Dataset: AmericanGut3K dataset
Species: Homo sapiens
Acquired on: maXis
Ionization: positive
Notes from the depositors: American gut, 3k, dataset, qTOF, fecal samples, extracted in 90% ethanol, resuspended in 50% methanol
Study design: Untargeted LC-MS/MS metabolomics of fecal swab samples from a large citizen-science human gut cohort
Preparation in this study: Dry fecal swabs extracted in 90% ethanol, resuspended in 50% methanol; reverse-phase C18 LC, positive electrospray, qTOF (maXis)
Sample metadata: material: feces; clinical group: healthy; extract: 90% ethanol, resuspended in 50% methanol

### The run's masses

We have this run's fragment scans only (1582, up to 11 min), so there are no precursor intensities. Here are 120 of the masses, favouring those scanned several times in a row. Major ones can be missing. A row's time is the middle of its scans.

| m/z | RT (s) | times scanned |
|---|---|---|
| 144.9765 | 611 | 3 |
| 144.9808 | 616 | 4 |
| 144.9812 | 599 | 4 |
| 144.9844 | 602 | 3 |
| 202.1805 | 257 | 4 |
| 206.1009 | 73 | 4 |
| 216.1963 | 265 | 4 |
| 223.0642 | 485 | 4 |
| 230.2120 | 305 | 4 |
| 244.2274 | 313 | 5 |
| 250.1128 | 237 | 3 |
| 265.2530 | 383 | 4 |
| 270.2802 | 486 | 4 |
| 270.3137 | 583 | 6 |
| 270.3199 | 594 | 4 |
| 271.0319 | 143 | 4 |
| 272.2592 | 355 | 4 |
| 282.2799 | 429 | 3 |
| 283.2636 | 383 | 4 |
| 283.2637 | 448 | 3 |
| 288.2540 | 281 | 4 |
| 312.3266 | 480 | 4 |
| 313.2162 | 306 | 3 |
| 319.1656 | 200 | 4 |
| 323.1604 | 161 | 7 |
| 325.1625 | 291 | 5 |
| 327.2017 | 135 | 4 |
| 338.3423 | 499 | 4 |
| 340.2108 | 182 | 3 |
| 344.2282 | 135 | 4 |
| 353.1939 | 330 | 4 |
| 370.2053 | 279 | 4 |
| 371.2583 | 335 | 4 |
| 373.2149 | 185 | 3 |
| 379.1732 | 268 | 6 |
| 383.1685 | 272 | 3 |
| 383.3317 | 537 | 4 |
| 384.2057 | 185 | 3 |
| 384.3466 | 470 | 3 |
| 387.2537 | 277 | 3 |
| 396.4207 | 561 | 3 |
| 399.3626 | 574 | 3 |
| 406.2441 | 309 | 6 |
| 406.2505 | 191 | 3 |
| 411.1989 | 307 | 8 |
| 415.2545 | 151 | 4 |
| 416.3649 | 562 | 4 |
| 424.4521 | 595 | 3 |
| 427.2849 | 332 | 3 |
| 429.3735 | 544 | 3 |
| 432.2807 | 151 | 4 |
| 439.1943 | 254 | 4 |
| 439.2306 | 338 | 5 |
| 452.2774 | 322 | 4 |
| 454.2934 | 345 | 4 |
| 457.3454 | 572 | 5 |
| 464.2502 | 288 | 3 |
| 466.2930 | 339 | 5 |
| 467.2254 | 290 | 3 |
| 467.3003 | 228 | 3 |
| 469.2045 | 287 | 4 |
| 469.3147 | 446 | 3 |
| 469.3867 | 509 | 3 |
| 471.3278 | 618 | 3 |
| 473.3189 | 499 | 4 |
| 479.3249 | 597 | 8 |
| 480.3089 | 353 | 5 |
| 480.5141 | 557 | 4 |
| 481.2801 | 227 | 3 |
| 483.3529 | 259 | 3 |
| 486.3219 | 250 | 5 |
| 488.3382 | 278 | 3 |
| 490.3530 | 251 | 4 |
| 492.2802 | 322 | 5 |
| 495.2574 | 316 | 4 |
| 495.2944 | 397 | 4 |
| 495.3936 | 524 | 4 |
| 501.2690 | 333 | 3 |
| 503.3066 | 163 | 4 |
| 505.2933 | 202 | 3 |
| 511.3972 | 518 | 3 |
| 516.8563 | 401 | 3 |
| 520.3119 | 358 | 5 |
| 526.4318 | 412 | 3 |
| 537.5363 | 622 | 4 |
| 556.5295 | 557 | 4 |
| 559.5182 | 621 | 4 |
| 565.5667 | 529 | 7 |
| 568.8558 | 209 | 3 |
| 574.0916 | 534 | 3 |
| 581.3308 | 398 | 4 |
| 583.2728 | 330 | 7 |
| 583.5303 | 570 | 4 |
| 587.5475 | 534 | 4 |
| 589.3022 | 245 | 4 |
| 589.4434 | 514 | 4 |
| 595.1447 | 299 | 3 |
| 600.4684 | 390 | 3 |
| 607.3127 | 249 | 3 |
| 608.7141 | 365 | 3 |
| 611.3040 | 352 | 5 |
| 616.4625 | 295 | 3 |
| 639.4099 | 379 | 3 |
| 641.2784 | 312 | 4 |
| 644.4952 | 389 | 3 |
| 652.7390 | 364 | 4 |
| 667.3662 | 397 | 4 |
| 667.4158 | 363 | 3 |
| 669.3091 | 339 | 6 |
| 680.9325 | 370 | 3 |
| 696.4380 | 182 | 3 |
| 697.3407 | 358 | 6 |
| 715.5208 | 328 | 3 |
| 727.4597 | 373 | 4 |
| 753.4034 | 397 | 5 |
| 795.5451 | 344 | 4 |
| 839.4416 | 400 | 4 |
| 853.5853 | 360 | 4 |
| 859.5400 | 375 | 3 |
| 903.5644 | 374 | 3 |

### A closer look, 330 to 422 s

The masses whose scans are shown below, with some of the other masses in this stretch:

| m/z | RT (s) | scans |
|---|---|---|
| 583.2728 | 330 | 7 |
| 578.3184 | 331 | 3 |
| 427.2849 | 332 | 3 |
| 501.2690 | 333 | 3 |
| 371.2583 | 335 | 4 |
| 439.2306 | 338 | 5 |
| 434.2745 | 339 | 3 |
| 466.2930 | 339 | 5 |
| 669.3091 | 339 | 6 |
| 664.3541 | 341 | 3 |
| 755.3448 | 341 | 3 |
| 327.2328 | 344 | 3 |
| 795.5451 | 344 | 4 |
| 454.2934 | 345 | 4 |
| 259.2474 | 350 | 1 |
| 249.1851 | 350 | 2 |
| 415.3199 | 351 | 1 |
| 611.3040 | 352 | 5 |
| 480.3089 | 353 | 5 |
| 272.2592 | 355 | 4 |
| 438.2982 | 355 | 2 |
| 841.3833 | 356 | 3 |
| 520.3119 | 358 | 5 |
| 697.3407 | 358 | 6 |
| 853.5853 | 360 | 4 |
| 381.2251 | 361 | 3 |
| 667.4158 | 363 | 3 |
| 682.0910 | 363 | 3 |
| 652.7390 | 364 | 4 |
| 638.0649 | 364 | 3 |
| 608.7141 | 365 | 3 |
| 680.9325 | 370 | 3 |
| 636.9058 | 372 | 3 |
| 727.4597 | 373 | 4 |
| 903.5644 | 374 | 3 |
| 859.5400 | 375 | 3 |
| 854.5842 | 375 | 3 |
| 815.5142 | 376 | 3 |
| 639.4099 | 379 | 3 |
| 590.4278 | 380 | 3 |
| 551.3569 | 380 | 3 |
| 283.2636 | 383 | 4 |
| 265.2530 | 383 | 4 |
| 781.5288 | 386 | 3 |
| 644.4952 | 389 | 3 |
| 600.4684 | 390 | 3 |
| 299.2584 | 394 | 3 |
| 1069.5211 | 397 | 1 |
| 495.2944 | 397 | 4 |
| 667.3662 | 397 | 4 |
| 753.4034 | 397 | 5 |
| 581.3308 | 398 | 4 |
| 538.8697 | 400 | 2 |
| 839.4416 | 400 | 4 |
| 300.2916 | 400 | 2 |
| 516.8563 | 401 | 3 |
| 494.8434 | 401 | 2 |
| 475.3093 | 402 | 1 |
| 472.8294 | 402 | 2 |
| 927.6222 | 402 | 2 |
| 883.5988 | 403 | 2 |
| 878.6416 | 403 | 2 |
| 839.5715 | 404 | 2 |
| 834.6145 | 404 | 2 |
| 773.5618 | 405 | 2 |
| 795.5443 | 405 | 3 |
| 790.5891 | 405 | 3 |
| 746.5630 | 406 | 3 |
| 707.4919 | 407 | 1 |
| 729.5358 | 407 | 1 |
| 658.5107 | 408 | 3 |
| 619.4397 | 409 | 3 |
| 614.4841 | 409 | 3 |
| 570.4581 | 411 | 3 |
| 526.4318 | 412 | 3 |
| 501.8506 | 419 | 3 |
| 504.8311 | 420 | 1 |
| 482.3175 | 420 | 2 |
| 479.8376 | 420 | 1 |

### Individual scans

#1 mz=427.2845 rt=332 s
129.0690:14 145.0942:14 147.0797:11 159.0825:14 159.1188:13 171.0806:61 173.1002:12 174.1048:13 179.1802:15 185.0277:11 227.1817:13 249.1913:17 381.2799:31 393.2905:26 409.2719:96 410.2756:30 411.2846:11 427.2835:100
The ion is C27H39O4+.
Fragment ions: 129.0690 C10H9+; 147.0797 C10H11O+; 171.0806 C12H11O+; 174.1048 C12H14O+•; 179.1802 C13H23+; 381.2799 C26H37O2+ (CH2O2 lost); 409.2719 C27H37O3+ (H2O lost); 427.2835 C27H39O4+ precursor

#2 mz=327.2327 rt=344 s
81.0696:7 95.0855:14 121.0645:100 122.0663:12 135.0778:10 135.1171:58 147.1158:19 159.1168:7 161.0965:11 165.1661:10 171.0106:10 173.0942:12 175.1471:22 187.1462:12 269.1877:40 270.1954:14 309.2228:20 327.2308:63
Likely formula C22H30O2 ([M+H]+, ion C22H31O2+).
Fragment ions: 81.0696 C6H9+; 95.0855 C7H11+; 121.0645 C8H9O+; 135.1171 C10H15+; 159.1168 C12H15+; 161.0965 C11H13O+; 175.1471 C13H19+; 309.2228 C22H29O+ (H2O lost); 327.2308 C22H31O2+ precursor
Possible structures for C22H30O2 [M+H]+ (probability): CC(C=O)C1CCC2C3CCC4=CC(=O)C=CC4(C)C3CCC12C 0.26; C=CCOC1CCC2C3CCc4cc(OC)ccc4C3CCC12C 0.03; other 0.71

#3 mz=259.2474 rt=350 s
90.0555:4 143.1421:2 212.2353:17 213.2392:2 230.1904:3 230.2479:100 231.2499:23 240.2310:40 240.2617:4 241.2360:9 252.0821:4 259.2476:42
Candidate ion formulas, none certain: C13H31N4O+ 0.25.

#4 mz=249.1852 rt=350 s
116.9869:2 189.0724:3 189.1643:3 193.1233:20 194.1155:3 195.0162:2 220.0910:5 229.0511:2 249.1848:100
The ion is C16H25O2+.
Fragment ions: 189.1643 C14H21+ (C2H4O2 lost); 193.1233 C12H17O2+ (C4H8 lost); 249.1848 C16H25O2+ precursor
Possible structures for C16H24O2 [M+H]+ (probability): 6-ethoxy-2,2,5,7,8-pentamethyl-3,4-dihydrochromene, CCOc1c(C)c(C)c2c(c1C)CCC(C)(C)O2 0.11; other 0.89

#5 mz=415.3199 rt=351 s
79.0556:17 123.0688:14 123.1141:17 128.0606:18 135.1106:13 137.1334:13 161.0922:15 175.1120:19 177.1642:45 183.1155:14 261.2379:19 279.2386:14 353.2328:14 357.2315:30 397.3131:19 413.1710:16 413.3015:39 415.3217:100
Best ion formula, uncertain: C27H43O3+. This scan alone may not settle the call.

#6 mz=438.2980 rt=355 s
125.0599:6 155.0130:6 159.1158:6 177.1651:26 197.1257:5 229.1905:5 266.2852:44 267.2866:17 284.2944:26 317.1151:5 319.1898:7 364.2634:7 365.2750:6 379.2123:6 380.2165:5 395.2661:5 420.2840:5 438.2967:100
The ion is C21H45NO6P+.
Fragment ions: 125.0599 C7H9O2+; 266.2852 C18H36N+; 284.2944 C18H38NO+; 364.2634 C18H39NO4P+ (C3H6O2 lost); 438.2967 C21H45NO6P+ precursor

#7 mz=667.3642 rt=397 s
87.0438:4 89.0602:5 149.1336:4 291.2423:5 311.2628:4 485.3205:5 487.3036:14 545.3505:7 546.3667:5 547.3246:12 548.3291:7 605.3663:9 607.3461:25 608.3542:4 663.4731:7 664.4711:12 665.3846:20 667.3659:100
Precursor loses C2H4O2 to 607.3461, C6H12O6 to 487.3036. By mass alone: 149.1336 C11H17+, 89.0602 C4H9O2+, 87.0438 C4H7O2+.

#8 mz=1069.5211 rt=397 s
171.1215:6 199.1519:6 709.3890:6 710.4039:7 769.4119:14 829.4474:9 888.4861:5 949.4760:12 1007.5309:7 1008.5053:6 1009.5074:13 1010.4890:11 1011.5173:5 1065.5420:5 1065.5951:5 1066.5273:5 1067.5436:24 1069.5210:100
Best ion formula, uncertain: C51H82NaO22+. This scan alone may not settle the call.

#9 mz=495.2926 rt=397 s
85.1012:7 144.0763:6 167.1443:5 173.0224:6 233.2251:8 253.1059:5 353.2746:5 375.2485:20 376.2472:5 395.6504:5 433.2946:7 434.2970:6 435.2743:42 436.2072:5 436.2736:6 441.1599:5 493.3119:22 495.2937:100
Best ion formula, uncertain: C25H44NaO8+.
Fragment ions: 85.1012 C6H13+; 375.2485 C21H36NaO4+; 433.2946 C24H42NaO5+ (CH2O3 lost); 495.2937 C25H44NaO8+ precursor

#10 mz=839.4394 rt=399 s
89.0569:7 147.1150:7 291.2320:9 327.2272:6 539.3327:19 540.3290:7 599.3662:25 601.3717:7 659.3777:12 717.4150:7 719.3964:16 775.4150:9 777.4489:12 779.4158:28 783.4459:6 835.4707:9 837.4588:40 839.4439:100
Best ion formula, uncertain: C41H68NaO16+. This scan alone may not settle the call.
Fragment ions: 291.2320 C19H31O2+; 539.3327 C31H48NaO6+; 599.3662 C28H55O13+; 659.3777 C35H56NaO10+; 717.4150 C38H62NaO11+; 775.4150 C38H63O16+ (C3H5Na lost); 779.4158 C39H64NaO14+ (C2H4O2 lost); 783.4459 C39H68NaO14+ (C2O2 lost); 839.4439 C41H68NaO16+ precursor

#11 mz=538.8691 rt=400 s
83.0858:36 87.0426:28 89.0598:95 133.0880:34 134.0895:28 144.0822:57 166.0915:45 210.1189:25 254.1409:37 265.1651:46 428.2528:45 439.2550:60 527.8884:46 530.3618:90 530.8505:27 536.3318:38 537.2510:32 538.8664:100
By mass alone: 89.0598 C4H9O2+, 83.0858 C6H11+.

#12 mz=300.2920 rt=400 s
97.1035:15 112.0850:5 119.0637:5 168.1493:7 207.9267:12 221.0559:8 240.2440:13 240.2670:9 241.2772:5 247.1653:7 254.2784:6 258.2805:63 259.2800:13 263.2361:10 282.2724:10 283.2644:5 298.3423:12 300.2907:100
Precursor loses C2H2O to 258.2805.

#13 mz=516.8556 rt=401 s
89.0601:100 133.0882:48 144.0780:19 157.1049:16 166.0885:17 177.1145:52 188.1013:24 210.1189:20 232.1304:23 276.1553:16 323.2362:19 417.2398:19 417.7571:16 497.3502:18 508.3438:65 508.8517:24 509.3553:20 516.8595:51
By mass alone: 89.0601 C4H9O2+.

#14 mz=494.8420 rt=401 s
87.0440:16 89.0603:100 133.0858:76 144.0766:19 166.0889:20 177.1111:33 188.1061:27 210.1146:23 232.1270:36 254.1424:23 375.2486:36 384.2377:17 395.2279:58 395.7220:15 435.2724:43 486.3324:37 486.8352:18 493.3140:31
By mass alone: 89.0603 C4H9O2+, 87.0440 C4H7O2+.

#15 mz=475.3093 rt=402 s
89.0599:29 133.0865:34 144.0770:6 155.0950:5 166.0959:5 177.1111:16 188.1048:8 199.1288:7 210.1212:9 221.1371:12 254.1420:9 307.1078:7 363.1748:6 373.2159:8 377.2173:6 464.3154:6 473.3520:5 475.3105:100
By mass alone: 133.0865 C6H13O3+, 89.0599 C4H9O2+.

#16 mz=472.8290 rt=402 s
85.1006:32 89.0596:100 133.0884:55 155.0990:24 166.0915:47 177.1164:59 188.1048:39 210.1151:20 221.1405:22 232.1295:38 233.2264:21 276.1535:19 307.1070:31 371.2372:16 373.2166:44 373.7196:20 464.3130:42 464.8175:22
By mass alone: 89.0596 C4H9O2+, 85.1006 C6H13+.

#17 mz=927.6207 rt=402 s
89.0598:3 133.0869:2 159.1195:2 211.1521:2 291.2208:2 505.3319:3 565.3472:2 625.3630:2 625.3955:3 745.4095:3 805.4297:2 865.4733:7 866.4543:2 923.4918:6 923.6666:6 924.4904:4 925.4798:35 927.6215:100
By mass alone: 133.0869 C6H13O3+, 89.0598 C4H9O2+.

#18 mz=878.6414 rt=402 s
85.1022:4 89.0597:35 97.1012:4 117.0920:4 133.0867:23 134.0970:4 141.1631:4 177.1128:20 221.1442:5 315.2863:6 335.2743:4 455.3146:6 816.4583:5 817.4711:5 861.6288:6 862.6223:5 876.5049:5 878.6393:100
Best ion formula, uncertain: C43H92NO16+.
Fragment ions: 85.1022 C6H13+; 89.0597 C4H9O2+; 97.1012 C7H13+; 117.0920 C6H13O2+; 133.0867 C6H13O3+; 141.1631 C10H21+; 177.1128 C8H17O4+; 335.2743 C25H35+; 455.3146 C29H43O4+; 878.6393 C43H92NO16+ precursor
Possible structures for C43H88O16 [M+NH4]+ (probability): CCCCCCCCCCCCCOCCOCCOCCOCCOCCOCCOCCOCCOCCOCCOCCOCCOCCOCCOCCO 0.38; other 0.62

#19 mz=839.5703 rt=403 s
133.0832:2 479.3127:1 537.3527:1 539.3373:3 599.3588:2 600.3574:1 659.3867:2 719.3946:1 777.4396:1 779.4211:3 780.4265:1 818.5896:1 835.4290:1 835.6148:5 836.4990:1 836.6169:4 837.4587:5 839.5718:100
Best ion formula, uncertain: C41H84NaO15+. Another ion of the same compound would help confirm this.

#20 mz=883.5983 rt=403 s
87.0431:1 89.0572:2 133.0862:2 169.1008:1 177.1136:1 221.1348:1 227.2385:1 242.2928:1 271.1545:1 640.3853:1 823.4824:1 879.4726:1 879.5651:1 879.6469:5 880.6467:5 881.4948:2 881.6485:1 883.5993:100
Best ion formula, uncertain: C43H88NaO16+. Another ion of the same compound would help confirm this.

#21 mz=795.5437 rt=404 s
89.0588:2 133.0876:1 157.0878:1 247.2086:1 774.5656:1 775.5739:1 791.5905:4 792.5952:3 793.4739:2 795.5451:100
The ion is C39H80NaO14+. Another ion of the same compound would help confirm this.

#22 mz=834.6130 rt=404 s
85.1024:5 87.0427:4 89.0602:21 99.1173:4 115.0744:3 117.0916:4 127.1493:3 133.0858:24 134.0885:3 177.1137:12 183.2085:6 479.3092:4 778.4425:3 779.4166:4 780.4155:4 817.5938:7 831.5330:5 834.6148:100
Best ion formula, uncertain: C41H88NO15+. This scan alone may not settle the call.
Fragment ions: 89.0602 C4H9O2+; 99.1173 C7H15+; 115.0744 C6H11O2+; 117.0916 C6H13O2+; 133.0858 C6H13O3+; 817.5938 C41H85O15+ (NH3 lost); 834.6148 C41H88NO15+ precursor
Possible structures for C41H84O15 [M+NH4]+ (probability): CCCCCCCCCCCCCOCCOCCOCCOCCOCCOCCOCCOCCOCCOCCOCCOCCOCCOCCO 0.27; other 0.73

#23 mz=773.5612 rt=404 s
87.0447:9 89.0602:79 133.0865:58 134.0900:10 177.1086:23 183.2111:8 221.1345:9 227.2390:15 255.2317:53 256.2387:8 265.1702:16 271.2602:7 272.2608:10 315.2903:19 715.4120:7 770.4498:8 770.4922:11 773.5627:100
Likely formula C39H80O14 ([M+H]+, ion C39H81O14+).
Fragment ions: 87.0447 C4H7O2+; 89.0602 C4H9O2+; 133.0865 C6H13O3+; 183.2111 C13H27+; 255.2317 C16H31O2+; 315.2903 C19H39O3+; 773.5627 C39H81O14+ precursor
Possible structures for C39H80O14 [M+H]+ (probability): CCCCCCCCCCCCCOCCOCCOCCOCCOCCOCCOCCOCCOCCOCCOCCOCCOCCO 0.38; other 0.62

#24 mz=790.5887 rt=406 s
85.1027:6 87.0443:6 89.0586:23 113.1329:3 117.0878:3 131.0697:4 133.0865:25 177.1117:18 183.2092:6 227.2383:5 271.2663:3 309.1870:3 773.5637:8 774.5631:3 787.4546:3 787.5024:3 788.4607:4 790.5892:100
Appears at about the same time as scan 23, and the two masses fit one molecule, C39H80O14, as [M+H]+ there and [M+NH4]+ here. So this ion is probably C39H84NO14+.
Fragment ions: 87.0443 C4H7O2+; 113.1329 C8H17+; 131.0697 C6H11O3+; 133.0865 C6H13O3+; 177.1117 C8H17O4+; 227.2383 C15H31O+; 309.1870 C21H25O2+; 773.5637 C39H81O14+ (NH3 lost); 790.5892 C39H84NO14+ precursor
Possible structures for C39H80O14 [M+NH4]+ (probability): CCCCCCCCCCCCCOCCOCCOCCOCCOCCOCCOCCOCCOCCOCCOCCOCCOCCO 0.37; CC(C)CCCCCCCCCCOCCOCCOCCOCCOCCOCCOCCOCCOCCOCCOCCOCCOCCO 0.06; other 0.57

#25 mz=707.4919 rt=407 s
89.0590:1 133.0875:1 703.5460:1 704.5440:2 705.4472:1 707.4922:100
Best ion formula, uncertain: C35H72NaO12+. Another ion of the same compound would help confirm this.

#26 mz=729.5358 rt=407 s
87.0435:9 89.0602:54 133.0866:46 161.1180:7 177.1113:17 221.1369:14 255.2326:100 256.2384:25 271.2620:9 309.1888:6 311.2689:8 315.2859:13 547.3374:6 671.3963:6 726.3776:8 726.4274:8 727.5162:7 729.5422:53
By mass alone: 161.1180 C8H17O3+, 133.0866 C6H13O3+, 89.0602 C4H9O2+, 87.0435 C4H7O2+.

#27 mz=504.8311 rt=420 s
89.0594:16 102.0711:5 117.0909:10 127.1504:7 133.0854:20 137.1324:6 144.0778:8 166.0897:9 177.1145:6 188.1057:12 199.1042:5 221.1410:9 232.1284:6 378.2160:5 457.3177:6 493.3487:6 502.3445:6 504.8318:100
By mass alone: 137.1324 C10H17+, 89.0594 C4H9O2+.

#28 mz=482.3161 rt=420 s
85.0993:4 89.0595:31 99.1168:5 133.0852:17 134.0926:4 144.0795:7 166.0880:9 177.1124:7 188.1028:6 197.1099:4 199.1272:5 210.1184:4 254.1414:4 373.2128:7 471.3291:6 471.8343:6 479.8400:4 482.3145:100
By mass alone: 99.1168 C7H15+, 89.0595 C4H9O2+.

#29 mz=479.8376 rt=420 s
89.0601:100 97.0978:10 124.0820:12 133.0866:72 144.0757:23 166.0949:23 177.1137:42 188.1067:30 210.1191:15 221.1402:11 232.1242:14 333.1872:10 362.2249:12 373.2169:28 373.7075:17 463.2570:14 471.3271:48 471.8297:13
By mass alone: 133.0866 C6H13O3+, 89.0601 C4H9O2+.

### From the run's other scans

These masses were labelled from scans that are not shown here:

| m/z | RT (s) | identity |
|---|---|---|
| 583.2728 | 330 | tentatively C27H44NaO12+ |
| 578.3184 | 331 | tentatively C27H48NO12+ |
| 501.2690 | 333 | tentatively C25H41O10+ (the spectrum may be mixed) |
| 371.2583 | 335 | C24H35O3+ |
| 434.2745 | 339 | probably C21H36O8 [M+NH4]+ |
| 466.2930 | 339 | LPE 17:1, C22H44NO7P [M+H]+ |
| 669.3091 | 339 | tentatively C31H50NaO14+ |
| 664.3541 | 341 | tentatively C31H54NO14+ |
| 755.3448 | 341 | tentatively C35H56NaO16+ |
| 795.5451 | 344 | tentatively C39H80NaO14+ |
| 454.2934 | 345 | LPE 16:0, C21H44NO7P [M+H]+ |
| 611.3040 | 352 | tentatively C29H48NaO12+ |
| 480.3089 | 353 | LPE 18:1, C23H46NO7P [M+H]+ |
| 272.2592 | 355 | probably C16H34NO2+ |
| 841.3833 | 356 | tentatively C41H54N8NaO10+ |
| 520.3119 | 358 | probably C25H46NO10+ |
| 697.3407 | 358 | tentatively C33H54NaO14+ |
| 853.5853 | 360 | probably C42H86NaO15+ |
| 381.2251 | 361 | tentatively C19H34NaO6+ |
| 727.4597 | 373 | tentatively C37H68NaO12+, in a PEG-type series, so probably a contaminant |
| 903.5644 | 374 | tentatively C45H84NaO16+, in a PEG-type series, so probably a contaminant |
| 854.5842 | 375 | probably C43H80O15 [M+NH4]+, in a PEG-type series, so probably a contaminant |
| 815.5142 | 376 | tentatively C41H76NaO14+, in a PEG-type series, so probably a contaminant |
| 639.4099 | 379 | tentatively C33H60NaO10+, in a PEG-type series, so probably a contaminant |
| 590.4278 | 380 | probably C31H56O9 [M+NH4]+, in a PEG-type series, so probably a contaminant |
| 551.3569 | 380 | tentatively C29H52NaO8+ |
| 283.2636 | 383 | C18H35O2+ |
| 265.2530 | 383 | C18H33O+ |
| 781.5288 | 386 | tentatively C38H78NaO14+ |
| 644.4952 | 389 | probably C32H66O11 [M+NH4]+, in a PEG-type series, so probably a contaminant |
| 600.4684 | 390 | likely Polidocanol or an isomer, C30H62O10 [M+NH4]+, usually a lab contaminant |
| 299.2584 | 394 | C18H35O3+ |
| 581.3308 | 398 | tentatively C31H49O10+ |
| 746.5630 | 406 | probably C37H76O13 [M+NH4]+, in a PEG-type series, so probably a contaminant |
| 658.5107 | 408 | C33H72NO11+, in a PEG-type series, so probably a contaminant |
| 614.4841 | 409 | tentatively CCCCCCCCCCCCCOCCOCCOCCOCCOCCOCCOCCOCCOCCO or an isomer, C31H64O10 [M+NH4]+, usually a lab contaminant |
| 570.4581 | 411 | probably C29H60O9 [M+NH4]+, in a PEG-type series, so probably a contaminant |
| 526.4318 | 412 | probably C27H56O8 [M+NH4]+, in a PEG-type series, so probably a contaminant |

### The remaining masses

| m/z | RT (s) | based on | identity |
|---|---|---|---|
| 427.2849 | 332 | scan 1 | C27H39O4+ |
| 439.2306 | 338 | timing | probably [M+Na]+ of the molecule that gives 434.2745 (C21H36O8) |
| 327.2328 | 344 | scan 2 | probably C22H30O2 [M+H]+ |
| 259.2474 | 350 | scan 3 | unknown |
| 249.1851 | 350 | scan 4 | C16H25O2+ |
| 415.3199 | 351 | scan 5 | tentatively C27H43O3+ |
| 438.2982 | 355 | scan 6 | C21H45NO6P+ |
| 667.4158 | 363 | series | probably a PEG-type polymer or detergent, one of a series 44.026 Da apart in neutral mass |
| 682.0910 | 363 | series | probably a PEG-type polymer or detergent, one of a series 44.026 Da apart in neutral mass |
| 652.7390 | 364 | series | probably a PEG-type polymer or detergent, one of a series 44.026 Da apart in neutral mass |
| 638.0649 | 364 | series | probably a PEG-type polymer or detergent, one of a series 44.026 Da apart in neutral mass |
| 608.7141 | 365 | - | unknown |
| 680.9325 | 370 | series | probably a PEG-type polymer or detergent, one of a series 44.026 Da apart in neutral mass |
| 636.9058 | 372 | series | probably a PEG-type polymer or detergent, one of a series 44.026 Da apart in neutral mass |
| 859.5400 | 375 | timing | probably [M+Na]+ of the molecule that gives 854.5842 (C43H80O15), in a PEG-type series, so probably a contaminant |
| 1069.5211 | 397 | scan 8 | tentatively C51H82NaO22+ |
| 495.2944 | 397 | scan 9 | tentatively C25H44NaO8+ |
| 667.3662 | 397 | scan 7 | unknown |
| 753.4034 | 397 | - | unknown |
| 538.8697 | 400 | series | probably a PEG-type polymer or detergent, one of a series 44.026 Da apart in neutral mass |
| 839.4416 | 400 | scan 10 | tentatively C41H68NaO16+ |
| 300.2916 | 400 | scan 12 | unknown |
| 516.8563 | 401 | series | probably a PEG-type polymer or detergent, one of a series 44.026 Da apart in neutral mass |
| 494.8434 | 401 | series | probably a PEG-type polymer or detergent, one of a series 44.026 Da apart in neutral mass |
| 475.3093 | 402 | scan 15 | unknown |
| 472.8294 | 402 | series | probably a PEG-type polymer or detergent, one of a series 44.026 Da apart in neutral mass |
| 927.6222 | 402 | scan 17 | unknown |
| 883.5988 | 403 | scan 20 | tentatively C43H88NaO16+ |
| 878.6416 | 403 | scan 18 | tentatively C43H92NO16+, in a PEG-type series, so probably a contaminant |
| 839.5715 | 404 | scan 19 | tentatively C41H84NaO15+ |
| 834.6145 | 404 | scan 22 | tentatively C41H88NO15+, in a PEG-type series, so probably a contaminant |
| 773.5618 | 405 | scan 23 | probably C39H80O14 [M+H]+ |
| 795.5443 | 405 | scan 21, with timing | probably [M+Na]+ of the molecule that gives 773.5618 (C39H80O14) |
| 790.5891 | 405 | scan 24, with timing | probably [M+NH4]+ of the molecule that gives 773.5618 (C39H80O14) |
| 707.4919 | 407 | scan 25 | tentatively C35H72NaO12+ |
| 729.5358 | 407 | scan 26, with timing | probably [M+H]+ of the molecule that gives 746.5630 (C37H76O13), in a PEG-type series, so probably a contaminant |
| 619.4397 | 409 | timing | probably [M+Na]+ of the molecule that gives 614.4841 (tentatively CCCCCCCCCCCCCOCCOCCOCCOCCOCCOCCOCCOCCOCCO or an isomer), usually a lab contaminant |
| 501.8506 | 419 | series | probably a PEG-type polymer or detergent, one of a series 44.026 Da apart in neutral mass |
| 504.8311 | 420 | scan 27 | unknown |
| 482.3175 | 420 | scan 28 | unknown |
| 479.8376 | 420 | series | probably a PEG-type polymer or detergent, one of a series 44.026 Da apart in neutral mass |

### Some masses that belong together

- At 339 s, 2 masses probably come from one molecule, C21H36O8: 434.2745 [M+NH4]+ and 439.2306 [M+Na]+.
- At 375 s, 2 masses probably come from one molecule, C43H80O15, in a PEG-type series, so probably a contaminant: 854.5842 [M+NH4]+ and 859.5400 [M+Na]+.
- At 405 s, 3 masses probably come from one molecule, C39H80O14: 773.5618 [M+H]+, 795.5443 [M+Na]+ and 790.5891 [M+NH4]+.
- At 406 s, 2 masses probably come from one molecule, C37H76O13, in a PEG-type series, so probably a contaminant: 746.5630 [M+NH4]+ and 729.5358 [M+H]+.
- At 409 s, 2 masses probably come from one molecule, tentatively CCCCCCCCCCCCCOCCOCCOCCOCCOCCOCCOCCOCCOCCO or an isomer (C31H64O10), usually a lab contaminant: 614.4841 [M+NH4]+ and 619.4397 [M+Na]+.